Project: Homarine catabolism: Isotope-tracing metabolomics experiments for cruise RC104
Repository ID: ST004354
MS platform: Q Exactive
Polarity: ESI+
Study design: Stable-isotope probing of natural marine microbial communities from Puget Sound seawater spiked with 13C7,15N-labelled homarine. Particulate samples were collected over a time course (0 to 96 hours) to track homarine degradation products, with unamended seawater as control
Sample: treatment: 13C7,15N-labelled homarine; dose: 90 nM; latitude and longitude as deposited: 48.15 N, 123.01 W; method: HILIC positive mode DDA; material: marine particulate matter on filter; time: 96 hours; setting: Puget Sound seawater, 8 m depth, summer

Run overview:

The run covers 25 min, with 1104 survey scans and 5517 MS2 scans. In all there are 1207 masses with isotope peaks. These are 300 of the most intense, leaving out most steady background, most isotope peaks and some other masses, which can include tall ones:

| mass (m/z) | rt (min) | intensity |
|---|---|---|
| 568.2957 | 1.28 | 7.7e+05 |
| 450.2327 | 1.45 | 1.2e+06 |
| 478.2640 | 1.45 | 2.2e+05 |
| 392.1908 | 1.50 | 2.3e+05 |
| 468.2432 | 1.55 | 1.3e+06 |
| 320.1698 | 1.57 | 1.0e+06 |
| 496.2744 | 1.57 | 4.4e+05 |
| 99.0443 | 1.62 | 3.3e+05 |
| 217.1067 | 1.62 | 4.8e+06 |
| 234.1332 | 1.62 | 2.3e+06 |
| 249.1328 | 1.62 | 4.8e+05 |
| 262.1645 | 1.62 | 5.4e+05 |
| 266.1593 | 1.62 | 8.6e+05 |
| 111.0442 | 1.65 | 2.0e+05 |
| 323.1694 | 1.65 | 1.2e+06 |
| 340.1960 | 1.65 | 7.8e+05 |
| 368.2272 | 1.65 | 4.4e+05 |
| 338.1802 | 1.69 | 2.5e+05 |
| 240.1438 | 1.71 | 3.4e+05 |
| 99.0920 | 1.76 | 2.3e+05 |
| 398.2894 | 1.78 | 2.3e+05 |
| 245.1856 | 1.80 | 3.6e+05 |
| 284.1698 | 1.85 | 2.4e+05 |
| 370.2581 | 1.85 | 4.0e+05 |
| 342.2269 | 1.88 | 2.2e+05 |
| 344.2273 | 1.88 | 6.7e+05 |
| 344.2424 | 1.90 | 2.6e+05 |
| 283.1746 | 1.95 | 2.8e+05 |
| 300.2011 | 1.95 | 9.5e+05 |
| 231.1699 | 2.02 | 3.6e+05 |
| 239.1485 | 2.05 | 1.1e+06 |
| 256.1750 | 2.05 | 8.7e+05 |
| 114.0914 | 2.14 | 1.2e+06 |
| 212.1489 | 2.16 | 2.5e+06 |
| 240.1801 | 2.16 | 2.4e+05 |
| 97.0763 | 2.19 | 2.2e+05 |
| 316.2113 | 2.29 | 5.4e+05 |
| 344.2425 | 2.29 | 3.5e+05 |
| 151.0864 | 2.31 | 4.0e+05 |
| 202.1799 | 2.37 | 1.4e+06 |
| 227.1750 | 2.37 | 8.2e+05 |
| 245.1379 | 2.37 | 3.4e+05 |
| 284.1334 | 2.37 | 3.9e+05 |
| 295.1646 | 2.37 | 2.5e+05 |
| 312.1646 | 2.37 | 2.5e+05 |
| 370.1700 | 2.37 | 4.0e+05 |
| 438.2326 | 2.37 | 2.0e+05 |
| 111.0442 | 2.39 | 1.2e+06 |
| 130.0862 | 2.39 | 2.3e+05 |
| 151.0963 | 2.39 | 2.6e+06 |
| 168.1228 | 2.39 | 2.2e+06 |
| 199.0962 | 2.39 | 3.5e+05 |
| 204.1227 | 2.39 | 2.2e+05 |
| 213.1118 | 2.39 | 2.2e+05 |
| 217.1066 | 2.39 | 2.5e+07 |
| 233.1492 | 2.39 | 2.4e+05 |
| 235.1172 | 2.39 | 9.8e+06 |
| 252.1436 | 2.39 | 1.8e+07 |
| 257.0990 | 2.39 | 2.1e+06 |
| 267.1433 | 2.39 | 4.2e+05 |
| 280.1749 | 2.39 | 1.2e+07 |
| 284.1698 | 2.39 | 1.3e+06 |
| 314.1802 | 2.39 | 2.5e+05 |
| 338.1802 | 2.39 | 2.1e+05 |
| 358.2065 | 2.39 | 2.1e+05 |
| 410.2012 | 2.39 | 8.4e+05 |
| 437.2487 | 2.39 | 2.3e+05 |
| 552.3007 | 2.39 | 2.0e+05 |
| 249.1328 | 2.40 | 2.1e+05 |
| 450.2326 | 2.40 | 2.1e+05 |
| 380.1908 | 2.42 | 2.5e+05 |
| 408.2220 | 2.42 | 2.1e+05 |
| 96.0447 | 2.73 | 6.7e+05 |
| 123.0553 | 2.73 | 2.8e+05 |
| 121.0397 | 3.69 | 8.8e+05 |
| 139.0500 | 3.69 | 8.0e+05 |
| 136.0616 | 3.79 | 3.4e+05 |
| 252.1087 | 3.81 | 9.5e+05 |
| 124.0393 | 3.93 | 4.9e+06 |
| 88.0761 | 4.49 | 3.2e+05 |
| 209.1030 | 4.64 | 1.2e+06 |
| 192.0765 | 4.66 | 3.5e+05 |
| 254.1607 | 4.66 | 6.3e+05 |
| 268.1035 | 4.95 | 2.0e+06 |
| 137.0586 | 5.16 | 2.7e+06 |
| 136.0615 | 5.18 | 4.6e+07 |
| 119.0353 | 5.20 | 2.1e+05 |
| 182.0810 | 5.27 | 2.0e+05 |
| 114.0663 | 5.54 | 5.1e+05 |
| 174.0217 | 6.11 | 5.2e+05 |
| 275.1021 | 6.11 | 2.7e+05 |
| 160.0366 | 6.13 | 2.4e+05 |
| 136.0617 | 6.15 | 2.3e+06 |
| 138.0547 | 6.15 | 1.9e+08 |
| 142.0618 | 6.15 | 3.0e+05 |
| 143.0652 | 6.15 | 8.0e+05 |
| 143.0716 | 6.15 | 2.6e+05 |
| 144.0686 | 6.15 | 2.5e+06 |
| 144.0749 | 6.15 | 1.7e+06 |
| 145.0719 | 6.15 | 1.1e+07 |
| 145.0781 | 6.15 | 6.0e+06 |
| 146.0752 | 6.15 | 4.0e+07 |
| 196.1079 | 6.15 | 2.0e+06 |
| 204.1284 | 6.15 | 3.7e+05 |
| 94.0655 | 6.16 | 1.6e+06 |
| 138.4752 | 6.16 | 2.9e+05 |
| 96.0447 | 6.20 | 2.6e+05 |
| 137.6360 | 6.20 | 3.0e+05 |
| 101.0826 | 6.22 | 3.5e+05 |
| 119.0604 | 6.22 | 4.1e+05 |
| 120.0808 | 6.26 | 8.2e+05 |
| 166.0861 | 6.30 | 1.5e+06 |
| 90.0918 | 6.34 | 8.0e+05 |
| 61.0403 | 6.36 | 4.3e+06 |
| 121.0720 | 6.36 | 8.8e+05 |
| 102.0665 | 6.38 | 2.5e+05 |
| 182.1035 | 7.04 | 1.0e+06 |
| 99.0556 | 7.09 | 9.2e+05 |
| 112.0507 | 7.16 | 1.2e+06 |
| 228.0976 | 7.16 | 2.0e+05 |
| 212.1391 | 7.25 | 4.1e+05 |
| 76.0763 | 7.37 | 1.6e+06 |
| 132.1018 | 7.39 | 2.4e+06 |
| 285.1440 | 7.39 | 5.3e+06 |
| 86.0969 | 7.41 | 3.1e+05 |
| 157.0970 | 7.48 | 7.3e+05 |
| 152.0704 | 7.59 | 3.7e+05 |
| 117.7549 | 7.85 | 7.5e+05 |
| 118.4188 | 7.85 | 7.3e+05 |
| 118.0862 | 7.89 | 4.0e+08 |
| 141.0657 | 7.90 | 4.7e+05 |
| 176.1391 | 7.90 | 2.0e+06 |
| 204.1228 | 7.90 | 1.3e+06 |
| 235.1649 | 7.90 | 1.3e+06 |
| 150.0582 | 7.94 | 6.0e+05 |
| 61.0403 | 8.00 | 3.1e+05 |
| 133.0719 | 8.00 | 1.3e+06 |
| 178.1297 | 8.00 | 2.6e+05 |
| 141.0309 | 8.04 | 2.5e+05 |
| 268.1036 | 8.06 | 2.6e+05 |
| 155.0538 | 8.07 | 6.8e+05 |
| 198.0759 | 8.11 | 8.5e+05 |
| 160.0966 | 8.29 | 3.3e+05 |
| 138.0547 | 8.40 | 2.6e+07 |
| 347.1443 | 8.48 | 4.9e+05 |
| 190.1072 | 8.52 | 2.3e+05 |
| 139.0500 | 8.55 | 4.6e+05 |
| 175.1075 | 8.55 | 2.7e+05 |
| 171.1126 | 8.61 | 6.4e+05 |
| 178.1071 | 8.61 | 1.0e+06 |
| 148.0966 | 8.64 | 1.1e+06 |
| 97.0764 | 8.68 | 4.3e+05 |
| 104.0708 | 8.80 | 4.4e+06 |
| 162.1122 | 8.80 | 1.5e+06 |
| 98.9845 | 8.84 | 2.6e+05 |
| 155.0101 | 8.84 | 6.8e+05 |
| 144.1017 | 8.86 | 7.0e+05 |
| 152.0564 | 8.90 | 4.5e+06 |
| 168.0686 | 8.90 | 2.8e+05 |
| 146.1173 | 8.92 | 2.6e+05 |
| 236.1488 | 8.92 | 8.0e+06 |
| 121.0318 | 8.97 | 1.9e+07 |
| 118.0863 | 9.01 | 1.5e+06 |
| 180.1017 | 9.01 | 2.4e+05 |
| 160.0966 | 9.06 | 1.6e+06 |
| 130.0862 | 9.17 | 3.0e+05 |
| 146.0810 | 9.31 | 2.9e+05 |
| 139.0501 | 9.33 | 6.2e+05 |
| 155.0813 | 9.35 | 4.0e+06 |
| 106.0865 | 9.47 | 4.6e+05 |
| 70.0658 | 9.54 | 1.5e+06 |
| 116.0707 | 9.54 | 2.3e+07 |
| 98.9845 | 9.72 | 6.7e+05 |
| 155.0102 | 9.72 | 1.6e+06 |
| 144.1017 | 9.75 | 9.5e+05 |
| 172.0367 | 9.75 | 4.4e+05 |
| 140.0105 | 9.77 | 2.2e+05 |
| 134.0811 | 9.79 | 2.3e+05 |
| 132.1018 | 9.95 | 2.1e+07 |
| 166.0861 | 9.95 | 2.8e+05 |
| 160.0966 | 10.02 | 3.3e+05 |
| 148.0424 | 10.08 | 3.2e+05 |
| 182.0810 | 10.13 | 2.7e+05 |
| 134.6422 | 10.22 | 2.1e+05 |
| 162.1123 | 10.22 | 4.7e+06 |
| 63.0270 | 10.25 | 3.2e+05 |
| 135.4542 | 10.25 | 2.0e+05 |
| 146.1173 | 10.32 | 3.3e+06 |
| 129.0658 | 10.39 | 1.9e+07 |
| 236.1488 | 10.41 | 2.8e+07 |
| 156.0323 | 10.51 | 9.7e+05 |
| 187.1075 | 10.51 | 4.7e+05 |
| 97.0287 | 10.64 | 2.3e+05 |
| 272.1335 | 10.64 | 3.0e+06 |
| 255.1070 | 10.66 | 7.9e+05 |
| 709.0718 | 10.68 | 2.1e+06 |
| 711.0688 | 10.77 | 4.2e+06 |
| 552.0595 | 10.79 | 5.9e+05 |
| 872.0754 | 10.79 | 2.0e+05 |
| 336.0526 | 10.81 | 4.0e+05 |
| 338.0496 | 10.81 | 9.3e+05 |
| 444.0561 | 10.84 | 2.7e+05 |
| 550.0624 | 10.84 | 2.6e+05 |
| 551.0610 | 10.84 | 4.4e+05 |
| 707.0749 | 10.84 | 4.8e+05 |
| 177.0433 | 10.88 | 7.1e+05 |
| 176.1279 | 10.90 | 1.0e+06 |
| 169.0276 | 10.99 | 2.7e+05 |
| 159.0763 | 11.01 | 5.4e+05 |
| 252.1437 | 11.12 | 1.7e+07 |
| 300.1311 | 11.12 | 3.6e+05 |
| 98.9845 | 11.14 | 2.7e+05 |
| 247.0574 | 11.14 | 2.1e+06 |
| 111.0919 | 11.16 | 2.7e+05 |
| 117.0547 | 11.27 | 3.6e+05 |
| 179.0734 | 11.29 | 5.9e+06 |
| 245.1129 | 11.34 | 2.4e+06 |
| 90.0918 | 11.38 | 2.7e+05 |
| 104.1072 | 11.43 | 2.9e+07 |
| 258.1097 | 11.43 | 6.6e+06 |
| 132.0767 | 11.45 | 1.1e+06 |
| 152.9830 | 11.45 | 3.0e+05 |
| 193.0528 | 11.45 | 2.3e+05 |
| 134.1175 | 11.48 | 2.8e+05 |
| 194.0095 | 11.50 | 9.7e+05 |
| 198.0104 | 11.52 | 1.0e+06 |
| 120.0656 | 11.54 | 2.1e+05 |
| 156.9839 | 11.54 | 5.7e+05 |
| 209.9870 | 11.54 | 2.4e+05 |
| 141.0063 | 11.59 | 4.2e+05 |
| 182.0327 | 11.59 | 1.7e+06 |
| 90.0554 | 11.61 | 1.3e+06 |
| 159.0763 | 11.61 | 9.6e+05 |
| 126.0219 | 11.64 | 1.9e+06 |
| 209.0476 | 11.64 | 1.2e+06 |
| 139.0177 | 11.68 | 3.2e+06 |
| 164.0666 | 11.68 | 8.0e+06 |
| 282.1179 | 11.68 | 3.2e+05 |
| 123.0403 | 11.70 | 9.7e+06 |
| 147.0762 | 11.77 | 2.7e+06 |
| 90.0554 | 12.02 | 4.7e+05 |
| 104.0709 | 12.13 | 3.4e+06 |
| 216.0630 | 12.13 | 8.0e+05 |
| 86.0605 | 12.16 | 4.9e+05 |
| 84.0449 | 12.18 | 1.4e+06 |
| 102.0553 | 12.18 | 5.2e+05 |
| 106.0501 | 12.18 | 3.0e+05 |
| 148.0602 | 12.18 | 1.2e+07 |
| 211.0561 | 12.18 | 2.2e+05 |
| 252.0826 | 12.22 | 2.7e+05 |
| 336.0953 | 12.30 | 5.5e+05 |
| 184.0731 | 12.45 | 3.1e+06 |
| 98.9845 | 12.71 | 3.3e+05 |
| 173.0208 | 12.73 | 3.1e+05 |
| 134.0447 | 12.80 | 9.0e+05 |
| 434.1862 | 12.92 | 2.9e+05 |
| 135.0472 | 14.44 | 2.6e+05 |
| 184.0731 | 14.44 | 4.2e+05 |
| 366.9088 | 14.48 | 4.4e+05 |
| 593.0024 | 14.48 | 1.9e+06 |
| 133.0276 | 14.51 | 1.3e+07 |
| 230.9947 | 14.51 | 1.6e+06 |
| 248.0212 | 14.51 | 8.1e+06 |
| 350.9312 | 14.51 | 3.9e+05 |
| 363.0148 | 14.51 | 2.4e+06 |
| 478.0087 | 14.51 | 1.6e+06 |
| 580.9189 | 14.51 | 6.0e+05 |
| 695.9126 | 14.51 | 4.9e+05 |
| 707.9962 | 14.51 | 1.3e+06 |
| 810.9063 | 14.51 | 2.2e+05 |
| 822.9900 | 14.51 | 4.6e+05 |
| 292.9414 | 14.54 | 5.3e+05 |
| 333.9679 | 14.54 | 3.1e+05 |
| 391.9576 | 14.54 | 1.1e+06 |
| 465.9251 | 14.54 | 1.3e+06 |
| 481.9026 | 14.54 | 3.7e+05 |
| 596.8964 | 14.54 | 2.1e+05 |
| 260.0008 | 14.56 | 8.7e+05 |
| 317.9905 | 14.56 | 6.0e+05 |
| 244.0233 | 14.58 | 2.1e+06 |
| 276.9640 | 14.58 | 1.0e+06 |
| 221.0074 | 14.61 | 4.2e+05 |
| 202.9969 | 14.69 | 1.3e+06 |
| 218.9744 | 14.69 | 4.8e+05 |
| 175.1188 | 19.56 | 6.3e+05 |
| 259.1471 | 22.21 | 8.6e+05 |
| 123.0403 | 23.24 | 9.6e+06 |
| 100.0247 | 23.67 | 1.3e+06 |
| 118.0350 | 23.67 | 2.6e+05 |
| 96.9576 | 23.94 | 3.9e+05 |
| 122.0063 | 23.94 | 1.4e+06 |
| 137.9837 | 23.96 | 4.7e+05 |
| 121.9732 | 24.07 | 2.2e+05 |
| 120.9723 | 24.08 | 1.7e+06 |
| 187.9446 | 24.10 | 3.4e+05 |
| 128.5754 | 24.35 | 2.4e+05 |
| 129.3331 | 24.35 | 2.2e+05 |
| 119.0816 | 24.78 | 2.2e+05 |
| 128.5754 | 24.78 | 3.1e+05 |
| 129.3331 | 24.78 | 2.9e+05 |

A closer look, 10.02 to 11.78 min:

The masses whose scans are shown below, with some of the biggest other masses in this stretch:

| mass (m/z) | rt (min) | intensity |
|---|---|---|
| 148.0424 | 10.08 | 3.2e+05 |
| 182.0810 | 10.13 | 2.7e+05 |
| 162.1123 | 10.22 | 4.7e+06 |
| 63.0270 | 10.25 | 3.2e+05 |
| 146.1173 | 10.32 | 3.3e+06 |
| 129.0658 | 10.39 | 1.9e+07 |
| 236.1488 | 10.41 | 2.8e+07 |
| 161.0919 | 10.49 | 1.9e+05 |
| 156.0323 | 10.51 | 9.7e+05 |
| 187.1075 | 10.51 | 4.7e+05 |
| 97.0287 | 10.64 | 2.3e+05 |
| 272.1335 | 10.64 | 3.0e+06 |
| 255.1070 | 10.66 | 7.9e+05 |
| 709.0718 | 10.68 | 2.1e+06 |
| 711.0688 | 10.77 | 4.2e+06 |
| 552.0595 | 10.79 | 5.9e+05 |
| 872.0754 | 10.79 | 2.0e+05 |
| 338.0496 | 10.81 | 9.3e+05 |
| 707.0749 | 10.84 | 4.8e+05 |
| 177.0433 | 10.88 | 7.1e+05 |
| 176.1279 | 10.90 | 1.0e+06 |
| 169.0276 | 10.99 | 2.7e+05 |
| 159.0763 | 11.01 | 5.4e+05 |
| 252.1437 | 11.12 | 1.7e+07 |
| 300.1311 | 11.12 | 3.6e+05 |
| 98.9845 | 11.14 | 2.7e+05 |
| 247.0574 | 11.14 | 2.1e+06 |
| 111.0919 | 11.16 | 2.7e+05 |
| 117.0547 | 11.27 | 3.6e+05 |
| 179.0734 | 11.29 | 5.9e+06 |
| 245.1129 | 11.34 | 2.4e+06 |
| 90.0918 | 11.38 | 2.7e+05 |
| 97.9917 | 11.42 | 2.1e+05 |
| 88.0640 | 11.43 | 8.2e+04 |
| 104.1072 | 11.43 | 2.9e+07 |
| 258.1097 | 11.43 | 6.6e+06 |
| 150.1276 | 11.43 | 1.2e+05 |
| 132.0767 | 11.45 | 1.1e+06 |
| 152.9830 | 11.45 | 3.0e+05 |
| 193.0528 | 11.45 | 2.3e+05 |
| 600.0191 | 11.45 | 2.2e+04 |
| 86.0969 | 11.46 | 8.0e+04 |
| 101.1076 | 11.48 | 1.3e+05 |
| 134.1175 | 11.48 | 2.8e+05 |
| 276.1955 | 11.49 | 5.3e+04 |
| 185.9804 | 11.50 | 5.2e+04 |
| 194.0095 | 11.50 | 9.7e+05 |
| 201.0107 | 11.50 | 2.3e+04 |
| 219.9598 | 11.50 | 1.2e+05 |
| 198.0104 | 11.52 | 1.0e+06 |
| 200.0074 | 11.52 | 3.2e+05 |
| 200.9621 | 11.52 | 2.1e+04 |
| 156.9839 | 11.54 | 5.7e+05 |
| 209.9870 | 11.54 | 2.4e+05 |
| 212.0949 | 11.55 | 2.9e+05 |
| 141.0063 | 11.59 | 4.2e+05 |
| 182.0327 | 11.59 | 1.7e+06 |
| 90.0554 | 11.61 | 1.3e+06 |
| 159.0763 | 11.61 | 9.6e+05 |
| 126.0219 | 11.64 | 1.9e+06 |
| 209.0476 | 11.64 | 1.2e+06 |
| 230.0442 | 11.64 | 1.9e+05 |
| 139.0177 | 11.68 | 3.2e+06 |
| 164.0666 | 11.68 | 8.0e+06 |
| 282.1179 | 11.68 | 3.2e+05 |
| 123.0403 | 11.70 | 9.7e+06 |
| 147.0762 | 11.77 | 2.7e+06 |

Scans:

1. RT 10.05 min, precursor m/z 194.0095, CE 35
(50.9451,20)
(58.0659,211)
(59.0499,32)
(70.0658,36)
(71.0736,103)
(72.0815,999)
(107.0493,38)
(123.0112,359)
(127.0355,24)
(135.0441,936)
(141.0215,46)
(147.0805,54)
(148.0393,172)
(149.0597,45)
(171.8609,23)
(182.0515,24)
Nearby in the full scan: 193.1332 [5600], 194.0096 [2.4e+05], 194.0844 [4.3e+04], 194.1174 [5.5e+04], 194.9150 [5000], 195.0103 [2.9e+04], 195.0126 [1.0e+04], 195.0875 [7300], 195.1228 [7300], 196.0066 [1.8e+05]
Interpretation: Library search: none. Formula: undetermined.

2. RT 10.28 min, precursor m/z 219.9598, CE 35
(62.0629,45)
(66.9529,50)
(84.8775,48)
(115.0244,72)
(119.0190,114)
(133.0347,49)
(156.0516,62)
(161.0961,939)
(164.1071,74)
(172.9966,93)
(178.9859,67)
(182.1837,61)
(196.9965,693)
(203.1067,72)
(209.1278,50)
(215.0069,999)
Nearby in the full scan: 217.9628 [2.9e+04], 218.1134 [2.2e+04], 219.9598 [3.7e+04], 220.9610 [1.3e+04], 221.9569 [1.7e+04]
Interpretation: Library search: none. Formula: undetermined.

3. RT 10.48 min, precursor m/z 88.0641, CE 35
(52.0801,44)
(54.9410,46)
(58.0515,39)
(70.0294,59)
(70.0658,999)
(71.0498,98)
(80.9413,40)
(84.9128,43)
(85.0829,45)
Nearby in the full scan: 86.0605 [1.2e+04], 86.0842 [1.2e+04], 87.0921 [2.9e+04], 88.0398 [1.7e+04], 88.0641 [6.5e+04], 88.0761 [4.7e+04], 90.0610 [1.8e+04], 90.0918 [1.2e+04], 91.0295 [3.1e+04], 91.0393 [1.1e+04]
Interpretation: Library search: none. Formula: undetermined.

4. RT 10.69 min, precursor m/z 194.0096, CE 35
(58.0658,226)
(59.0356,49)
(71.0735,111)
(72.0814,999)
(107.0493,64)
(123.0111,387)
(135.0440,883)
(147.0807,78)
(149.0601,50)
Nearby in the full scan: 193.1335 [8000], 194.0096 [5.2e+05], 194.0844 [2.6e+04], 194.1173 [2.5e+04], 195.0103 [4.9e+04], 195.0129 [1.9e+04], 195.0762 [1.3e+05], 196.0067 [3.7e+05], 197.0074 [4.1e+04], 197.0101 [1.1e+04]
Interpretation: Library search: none. Formula: undetermined.

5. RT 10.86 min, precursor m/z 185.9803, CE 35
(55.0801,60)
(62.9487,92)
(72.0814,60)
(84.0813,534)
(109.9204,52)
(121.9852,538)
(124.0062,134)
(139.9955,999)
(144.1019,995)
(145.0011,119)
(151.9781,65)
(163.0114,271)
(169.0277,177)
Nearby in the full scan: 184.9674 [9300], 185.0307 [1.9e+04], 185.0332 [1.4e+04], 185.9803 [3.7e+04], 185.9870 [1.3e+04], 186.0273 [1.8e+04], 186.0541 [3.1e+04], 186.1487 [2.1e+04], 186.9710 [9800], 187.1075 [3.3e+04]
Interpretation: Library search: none. Formula: undetermined. The spectrum may be mixed.

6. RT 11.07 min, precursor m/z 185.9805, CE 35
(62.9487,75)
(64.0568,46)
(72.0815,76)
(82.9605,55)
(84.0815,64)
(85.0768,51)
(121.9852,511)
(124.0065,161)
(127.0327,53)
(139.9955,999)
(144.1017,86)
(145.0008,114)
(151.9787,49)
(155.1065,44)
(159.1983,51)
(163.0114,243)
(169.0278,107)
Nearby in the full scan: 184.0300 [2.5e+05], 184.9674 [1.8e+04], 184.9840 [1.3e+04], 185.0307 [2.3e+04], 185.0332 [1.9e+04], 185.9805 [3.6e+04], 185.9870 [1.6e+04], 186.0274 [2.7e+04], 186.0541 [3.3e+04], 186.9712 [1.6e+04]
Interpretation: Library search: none. Formula: undetermined. The spectrum may be mixed.

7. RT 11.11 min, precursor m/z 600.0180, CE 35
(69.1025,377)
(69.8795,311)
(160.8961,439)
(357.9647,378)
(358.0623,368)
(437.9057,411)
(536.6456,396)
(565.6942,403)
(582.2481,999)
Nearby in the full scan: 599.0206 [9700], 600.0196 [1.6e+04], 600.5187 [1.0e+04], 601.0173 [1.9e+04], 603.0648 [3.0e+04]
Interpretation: Reads as inorganic or metal-containing ion.

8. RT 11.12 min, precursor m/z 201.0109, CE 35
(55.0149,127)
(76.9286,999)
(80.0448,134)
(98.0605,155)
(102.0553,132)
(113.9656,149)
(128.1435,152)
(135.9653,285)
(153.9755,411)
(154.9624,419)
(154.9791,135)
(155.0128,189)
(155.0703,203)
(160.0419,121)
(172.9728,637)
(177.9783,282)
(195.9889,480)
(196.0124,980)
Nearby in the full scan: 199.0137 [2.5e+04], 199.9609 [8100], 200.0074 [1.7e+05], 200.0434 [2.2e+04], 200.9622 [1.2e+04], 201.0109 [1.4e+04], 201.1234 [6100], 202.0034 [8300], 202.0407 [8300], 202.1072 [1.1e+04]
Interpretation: Reads as inorganic or metal-containing ion. The spectrum may be mixed.

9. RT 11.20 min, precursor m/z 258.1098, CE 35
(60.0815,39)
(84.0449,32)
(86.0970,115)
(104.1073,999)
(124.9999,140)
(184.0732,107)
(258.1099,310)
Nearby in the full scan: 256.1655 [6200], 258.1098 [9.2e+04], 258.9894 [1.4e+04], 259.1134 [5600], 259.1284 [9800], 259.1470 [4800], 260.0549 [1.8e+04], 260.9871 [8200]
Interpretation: Putatively Glycero-3-phosphocholine (C8H21NO6P, [M]+): C[N+](C)(C)CCOP(=O)(O)OCC(O)CO Regioisomers cannot be ruled out by MS2. Belongs to Glycerophospholipids.
Fragment ions:
- m/z 60.0815 C3H10N+
- m/z 86.0970 C5H12N+
- m/z 104.1073 C5H14NO+
- m/z 124.9999 C2H6O4P+
- m/z 184.0732 C5H15NO4P+ (C3H6O2 lost)
- m/z 258.1099 precursor

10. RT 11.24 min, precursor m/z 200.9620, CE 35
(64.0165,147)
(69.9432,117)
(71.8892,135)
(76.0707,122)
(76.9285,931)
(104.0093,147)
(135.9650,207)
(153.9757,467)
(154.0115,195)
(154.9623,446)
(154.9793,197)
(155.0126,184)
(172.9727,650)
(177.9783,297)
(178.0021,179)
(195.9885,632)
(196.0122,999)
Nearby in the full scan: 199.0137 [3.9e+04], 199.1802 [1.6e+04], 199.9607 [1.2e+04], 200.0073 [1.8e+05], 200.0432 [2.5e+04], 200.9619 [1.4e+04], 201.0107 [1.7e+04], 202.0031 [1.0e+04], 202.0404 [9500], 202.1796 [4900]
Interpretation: Reads as inorganic or metal-containing ion. The spectrum may be mixed.

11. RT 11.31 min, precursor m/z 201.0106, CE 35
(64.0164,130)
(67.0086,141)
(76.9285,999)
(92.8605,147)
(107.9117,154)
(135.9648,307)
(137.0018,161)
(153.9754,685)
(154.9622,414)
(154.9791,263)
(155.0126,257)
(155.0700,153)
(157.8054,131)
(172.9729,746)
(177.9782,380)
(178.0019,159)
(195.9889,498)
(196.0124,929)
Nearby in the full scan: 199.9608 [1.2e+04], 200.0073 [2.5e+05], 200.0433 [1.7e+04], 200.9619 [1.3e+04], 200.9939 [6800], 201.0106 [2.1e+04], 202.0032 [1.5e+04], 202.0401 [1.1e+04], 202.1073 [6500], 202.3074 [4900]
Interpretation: Reads as inorganic or metal-containing ion.

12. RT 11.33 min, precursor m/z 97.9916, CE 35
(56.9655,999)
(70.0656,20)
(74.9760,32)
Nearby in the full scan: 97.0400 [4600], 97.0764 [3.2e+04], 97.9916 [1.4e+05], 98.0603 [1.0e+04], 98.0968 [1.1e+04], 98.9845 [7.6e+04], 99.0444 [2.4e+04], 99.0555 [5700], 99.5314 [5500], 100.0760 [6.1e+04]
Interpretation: Reads as inorganic or metal-containing ion.

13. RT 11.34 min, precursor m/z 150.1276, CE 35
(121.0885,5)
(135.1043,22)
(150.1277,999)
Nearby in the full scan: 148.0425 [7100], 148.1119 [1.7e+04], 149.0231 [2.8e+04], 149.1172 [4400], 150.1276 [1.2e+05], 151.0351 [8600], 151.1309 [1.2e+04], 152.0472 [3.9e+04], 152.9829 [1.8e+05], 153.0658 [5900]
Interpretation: Ion formula C10H16N+; adduct and structure open.
Fragment ions:
- m/z 121.0885 C8H11N+•
- m/z 135.1043 C9H13N+•
- m/z 150.1277 precursor

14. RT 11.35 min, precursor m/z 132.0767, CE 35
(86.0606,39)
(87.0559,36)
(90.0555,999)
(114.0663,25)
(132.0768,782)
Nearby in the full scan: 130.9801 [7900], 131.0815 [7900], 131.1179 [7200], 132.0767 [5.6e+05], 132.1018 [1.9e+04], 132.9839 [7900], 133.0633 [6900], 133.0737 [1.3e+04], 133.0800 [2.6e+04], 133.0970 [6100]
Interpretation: [M+H]+ of C4H9N3O2, probably Creatine, CN(CC(=O)O)C(=N)N. Class: Carboxylic acids and derivatives.
Fragment ions:
- m/z 90.0555 C3H8NO2+ (CH2N2 lost)
- m/z 132.0768 precursor
Possible structures for C4H9N3O2 [M+H]+ (probability):
- Creatine, CN(CC(=O)O)C(=N)N, p=0.87
- other, p=0.13

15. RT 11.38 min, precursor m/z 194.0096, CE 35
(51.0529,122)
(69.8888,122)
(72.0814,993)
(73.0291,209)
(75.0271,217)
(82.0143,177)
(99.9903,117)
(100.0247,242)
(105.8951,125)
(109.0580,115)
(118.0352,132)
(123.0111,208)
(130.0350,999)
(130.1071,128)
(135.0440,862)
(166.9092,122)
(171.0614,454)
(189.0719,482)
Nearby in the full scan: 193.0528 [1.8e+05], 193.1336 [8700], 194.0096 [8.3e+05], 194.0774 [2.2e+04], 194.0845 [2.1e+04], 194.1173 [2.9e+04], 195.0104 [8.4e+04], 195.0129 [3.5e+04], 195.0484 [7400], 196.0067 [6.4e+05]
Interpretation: Tentative composition C3H9NNaO5S+. Another ion of the same compound would help confirm this.

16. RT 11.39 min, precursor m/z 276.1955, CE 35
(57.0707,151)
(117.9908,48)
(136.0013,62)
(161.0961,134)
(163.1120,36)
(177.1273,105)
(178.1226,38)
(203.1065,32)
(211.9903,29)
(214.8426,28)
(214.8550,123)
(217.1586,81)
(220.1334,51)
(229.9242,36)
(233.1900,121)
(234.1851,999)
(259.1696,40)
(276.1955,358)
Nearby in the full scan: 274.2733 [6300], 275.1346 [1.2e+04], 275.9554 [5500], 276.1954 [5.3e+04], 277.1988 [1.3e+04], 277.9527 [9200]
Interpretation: Ion formula C17H26NO2+; adduct and structure open.
Fragment ions:
- m/z 57.0707 C4H9+
- m/z 161.0961 C11H13O+
- m/z 177.1273 C12H17O+ (C5H9NO lost)
- m/z 217.1586 C15H21O+ (C2H5NO lost)
- m/z 220.1334 C13H18NO2+ (C4H8 lost)
- m/z 233.1900 C16H25O+ (HNCO lost)
- m/z 234.1851 C15H24NO+ (C2H2O lost)
- m/z 259.1696 C17H23O2+ (NH3 lost)
- m/z 276.1955 precursor
Possible structures for C17H25NO2 [M+H]+ (probability):
- CC(C)(C)c1cc(C2CC(=O)N2)cc(C(C)(C)C)c1O (in silico), p=0.10
- 3-(3,5-ditert-butyl-2-hydroxyphenyl)prop-2-enamide, CC(C)(C)c1cc(C=CC(N)=O)c(O)c(C(C)(C)C)c1, p=0.03
- other, p=0.87

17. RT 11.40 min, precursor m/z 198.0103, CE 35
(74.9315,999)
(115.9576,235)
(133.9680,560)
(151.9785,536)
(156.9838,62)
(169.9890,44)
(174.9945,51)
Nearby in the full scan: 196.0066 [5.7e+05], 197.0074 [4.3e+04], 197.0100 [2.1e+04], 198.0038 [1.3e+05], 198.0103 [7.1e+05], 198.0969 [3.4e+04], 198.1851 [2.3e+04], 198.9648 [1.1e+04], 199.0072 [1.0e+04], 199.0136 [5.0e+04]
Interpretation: Reads as inorganic or metal-containing ion.

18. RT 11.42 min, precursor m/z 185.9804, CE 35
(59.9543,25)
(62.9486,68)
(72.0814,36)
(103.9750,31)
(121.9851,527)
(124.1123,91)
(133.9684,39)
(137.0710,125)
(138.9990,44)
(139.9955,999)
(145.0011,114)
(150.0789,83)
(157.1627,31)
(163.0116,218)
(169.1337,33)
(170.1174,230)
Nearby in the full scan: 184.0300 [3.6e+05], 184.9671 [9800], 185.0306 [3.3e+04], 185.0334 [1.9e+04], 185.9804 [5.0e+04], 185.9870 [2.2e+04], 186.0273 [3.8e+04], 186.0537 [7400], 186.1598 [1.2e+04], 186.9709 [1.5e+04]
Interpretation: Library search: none. Formula: undetermined. The spectrum may be mixed.

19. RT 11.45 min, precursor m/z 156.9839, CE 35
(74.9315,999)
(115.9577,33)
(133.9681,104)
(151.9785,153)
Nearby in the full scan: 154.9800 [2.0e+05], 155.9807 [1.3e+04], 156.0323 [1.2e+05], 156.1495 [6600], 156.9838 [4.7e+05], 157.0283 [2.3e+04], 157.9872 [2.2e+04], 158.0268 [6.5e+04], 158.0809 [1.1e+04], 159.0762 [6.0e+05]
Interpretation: Reads as inorganic or metal-containing ion.

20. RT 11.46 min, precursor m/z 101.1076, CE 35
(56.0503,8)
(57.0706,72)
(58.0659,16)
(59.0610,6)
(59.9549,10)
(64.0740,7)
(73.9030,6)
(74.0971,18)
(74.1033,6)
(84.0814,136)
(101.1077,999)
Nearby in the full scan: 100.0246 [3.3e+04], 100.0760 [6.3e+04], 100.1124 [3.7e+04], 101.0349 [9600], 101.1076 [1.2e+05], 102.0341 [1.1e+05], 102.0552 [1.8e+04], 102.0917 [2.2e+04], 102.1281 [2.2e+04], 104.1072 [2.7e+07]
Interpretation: Ion C5H13N2+, likely [M+H]+ of C5H12N2; structure open.
Fragment ions:
- m/z 56.0503 C3H6N+ (C2H7N lost)
- m/z 57.0706 C4H9+ (CH4N2 lost)
- m/z 58.0659 C3H8N+ (C2H5N lost)
- m/z 59.0610 C2H7N2+ (C3H6 lost)
- m/z 74.0971 C4H12N+ (HCN lost)
- m/z 84.0814 C5H10N+ (NH3 lost)
- m/z 101.1077 precursor

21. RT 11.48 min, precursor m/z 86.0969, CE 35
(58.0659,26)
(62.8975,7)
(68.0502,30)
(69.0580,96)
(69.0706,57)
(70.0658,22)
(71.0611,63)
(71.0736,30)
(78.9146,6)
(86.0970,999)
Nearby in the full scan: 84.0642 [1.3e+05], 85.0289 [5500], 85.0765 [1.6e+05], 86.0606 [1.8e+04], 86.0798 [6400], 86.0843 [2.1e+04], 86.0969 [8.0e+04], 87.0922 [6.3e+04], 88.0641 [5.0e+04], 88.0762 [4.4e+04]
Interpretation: This mass peaks at the same time as that of scan 9, which has this ion among its fragments, so it may be a piece formed before the scan. From this scan alone: Ion C5H12N+, likely [M+H]+ of C5H11N; structure open.

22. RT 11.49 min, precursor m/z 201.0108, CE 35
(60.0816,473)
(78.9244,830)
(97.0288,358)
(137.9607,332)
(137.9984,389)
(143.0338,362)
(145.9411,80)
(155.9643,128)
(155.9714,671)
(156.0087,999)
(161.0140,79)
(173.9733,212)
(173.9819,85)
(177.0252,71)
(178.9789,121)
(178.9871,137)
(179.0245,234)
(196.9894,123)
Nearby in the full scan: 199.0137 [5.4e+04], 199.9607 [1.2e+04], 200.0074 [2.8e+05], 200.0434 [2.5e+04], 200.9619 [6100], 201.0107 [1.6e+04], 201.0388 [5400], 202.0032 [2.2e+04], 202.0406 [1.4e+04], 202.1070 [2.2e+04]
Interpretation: Reads as inorganic or metal-containing ion. A better scan would help confirm this.

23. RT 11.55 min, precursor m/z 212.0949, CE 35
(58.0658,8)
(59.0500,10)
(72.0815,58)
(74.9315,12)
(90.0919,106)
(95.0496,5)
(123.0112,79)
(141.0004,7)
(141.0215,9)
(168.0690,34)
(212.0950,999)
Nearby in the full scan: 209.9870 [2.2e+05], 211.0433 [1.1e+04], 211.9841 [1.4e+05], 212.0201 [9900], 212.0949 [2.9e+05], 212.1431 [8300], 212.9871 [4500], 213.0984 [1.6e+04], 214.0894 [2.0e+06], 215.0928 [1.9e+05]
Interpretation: Ion formula C7H18NO4S+; adduct and structure open. Class: Organic sulfonic acids and derivatives.
Fragment ions:
- m/z 58.0658 C3H8N+
- m/z 59.0500 C3H7O+
- m/z 72.0815 C4H10N+
- m/z 90.0919 C4H12NO+
- m/z 95.0496 C6H7O+
- m/z 123.0112 C3H7O3S+ (C4H11NO lost)
- m/z 141.0215 C3H9O4S+ (C4H9N lost)
- m/z 168.0690 C5H14NO3S+ (C2H4O lost)
- m/z 212.0950 precursor

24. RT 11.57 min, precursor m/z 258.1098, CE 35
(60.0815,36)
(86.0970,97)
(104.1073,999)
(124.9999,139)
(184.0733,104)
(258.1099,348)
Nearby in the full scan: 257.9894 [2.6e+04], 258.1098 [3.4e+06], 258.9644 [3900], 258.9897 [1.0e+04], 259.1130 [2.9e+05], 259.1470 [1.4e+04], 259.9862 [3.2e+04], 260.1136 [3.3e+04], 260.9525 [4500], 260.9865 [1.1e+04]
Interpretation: Putatively Glycero-3-phosphocholine (C8H21NO6P, [M]+): C(OP(=O)(O)OCC[N+](C)(C)C)C(O)CO. Compound class: Lipids and lipid-like molecules > Glycerophospholipids.
Fragment ions:
- m/z 60.0815 C3H10N+
- m/z 86.0970 C5H12N+
- m/z 104.1073 C5H14NO+
- m/z 124.9999 C2H6O4P+
- m/z 184.0733 C5H15NO4P+ (C3H6O2 lost)
- m/z 258.1099 precursor

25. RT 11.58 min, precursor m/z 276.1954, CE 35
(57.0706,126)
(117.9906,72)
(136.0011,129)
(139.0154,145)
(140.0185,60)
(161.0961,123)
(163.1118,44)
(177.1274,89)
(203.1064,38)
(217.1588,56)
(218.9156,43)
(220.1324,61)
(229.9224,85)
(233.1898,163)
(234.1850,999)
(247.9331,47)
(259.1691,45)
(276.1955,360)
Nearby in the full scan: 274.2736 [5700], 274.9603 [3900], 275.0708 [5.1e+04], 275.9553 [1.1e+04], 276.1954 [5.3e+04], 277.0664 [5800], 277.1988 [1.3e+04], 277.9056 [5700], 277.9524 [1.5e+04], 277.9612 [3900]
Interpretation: Ion formula C17H26NO2+; adduct and structure open.
Fragment ions:
- m/z 57.0706 C4H9+
- m/z 161.0961 C11H13O+
- m/z 163.1118 C11H15O+
- m/z 177.1274 C12H17O+ (C5H9NO lost)
- m/z 217.1588 C15H21O+ (C2H5NO lost)
- m/z 233.1898 C16H25O+ (HNCO lost)
- m/z 234.1850 C15H24NO+ (C2H2O lost)
- m/z 259.1691 C17H23O2+ (NH3 lost)
- m/z 276.1955 precursor
Possible structures for C17H25NO2 [M+H]+ (probability):
- CC(C)(C)c1cc(C2CC(=O)N2)cc(C(C)(C)C)c1O (in silico), p=0.10
- 3-(3,5-ditert-butyl-2-hydroxyphenyl)prop-2-enamide, CC(C)(C)c1cc(C=CC(N)=O)c(O)c(C(C)(C)C)c1, p=0.03
- other, p=0.87

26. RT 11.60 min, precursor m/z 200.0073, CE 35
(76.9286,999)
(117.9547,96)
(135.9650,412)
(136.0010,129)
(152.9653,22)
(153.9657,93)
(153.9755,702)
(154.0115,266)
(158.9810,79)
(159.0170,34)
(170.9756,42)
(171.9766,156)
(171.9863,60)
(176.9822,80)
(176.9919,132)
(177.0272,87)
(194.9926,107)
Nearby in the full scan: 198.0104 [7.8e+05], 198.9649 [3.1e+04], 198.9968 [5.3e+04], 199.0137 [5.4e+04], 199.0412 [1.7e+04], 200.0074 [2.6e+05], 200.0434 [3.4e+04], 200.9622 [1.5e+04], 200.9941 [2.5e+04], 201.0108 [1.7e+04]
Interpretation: Reads as inorganic or metal-containing ion.

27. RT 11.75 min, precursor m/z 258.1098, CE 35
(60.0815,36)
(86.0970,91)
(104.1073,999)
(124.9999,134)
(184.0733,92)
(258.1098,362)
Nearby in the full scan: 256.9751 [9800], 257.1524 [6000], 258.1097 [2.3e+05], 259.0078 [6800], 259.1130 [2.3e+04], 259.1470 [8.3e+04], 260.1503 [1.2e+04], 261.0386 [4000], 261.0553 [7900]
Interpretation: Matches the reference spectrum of Glycero-3-phosphocholine. Formula C8H21NO6P, ion [M]+, structure C[N+](C)(C)CCOP(=O)(O)OCC(O)CO. Class: Lipids and lipid-like molecules / Glycerophospholipids.
Fragment ions:
- m/z 60.0815 C3H10N+
- m/z 86.0970 C5H12N+
- m/z 104.1073 C5H14NO+
- m/z 124.9999 C2H6O4P+
- m/z 184.0733 C5H15NO4P+ (C3H6O2 lost)
- m/z 258.1098 precursor

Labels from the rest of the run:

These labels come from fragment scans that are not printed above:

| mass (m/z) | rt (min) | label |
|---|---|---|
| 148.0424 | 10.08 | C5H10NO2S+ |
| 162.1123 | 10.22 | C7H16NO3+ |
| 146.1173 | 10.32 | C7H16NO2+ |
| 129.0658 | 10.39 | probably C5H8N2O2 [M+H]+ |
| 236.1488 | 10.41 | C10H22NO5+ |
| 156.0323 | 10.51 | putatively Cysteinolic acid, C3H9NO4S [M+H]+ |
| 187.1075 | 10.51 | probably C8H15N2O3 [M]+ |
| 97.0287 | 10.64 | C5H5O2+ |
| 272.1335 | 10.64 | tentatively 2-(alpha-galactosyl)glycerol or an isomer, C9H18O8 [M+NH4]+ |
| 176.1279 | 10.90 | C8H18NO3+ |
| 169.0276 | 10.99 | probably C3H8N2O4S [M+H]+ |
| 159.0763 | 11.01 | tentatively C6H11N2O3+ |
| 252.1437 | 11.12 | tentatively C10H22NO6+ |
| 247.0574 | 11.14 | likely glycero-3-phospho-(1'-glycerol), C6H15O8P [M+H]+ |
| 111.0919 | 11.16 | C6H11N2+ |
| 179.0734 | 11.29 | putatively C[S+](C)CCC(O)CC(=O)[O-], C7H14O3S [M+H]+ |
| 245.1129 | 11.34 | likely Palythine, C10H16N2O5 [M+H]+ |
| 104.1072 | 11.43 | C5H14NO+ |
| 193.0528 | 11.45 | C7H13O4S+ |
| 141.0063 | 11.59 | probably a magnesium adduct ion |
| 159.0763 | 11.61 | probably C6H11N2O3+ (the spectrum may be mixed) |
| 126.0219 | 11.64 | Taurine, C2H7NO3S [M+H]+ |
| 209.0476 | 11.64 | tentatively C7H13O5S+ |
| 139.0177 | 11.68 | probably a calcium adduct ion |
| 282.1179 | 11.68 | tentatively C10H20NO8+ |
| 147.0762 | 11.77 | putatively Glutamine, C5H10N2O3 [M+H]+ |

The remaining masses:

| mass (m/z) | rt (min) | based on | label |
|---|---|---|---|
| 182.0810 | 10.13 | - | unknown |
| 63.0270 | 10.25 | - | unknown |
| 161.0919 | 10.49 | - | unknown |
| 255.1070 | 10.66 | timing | probably [M+H]+ of the molecule that gives 272.1335 (tentatively 2-(alpha-galactosyl)glycerol or an isomer) |
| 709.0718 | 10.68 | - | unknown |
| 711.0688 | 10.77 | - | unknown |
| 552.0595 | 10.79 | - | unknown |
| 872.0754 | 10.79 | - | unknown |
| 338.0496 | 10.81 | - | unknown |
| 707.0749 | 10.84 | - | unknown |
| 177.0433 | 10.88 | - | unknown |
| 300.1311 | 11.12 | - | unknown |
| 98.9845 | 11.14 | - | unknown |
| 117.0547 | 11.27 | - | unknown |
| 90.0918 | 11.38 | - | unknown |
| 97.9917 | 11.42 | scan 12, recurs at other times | probably an inorganic or metal-containing ion (perhaps background, or a peak's tail) |
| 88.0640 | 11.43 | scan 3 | unknown |
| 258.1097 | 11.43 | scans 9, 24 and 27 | putatively Glycero-3-phosphocholine, C8H21NO6P [M]+ |
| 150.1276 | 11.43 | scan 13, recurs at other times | C10H16N+ (perhaps background, or a peak's tail) |
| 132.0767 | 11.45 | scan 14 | likely Creatine, C4H9N3O2 [M+H]+ |
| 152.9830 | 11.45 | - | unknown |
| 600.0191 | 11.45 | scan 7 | probably an inorganic or metal-containing ion |
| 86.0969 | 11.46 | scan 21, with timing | C5H12N+, probably an in-source fragment of the molecule that gives 258.1097 (putatively Glycero-3-phosphocholine) |
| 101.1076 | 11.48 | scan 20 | probably C5H12N2 [M+H]+ |
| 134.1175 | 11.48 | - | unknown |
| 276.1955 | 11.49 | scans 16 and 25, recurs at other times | C17H26NO2+ (perhaps background, or a peak's tail) |
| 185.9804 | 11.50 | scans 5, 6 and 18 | unknown |
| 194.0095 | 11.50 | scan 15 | tentatively C3H9NNaO5S+ |
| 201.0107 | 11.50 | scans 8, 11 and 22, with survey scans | probably an isotope peak of 198.0104 |
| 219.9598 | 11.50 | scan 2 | unknown |
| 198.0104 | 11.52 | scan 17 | probably an inorganic or metal-containing ion |
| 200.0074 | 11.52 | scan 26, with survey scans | probably an isotope peak of 198.0104 |
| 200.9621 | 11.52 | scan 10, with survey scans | probably an isotope peak of 198.9649 |
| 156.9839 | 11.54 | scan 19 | probably an inorganic or metal-containing ion |
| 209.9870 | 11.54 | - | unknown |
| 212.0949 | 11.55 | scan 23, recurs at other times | C7H18NO4S+ (perhaps background, or a peak's tail) |
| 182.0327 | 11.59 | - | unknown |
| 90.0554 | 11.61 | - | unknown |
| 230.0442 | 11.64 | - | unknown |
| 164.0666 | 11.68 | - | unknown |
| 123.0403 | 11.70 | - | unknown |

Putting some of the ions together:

- At 10.64 min, 2 masses probably come from one molecule, tentatively 2-(alpha-galactosyl)glycerol or an isomer (C9H18O8): 272.1335 [M+NH4]+ and 255.1070 [M+H]+.
- At 11.43 min, 2 masses probably come from one molecule, putatively Glycero-3-phosphocholine (C8H21NO6P): 258.1097 [M]+ and 86.0969 fragment.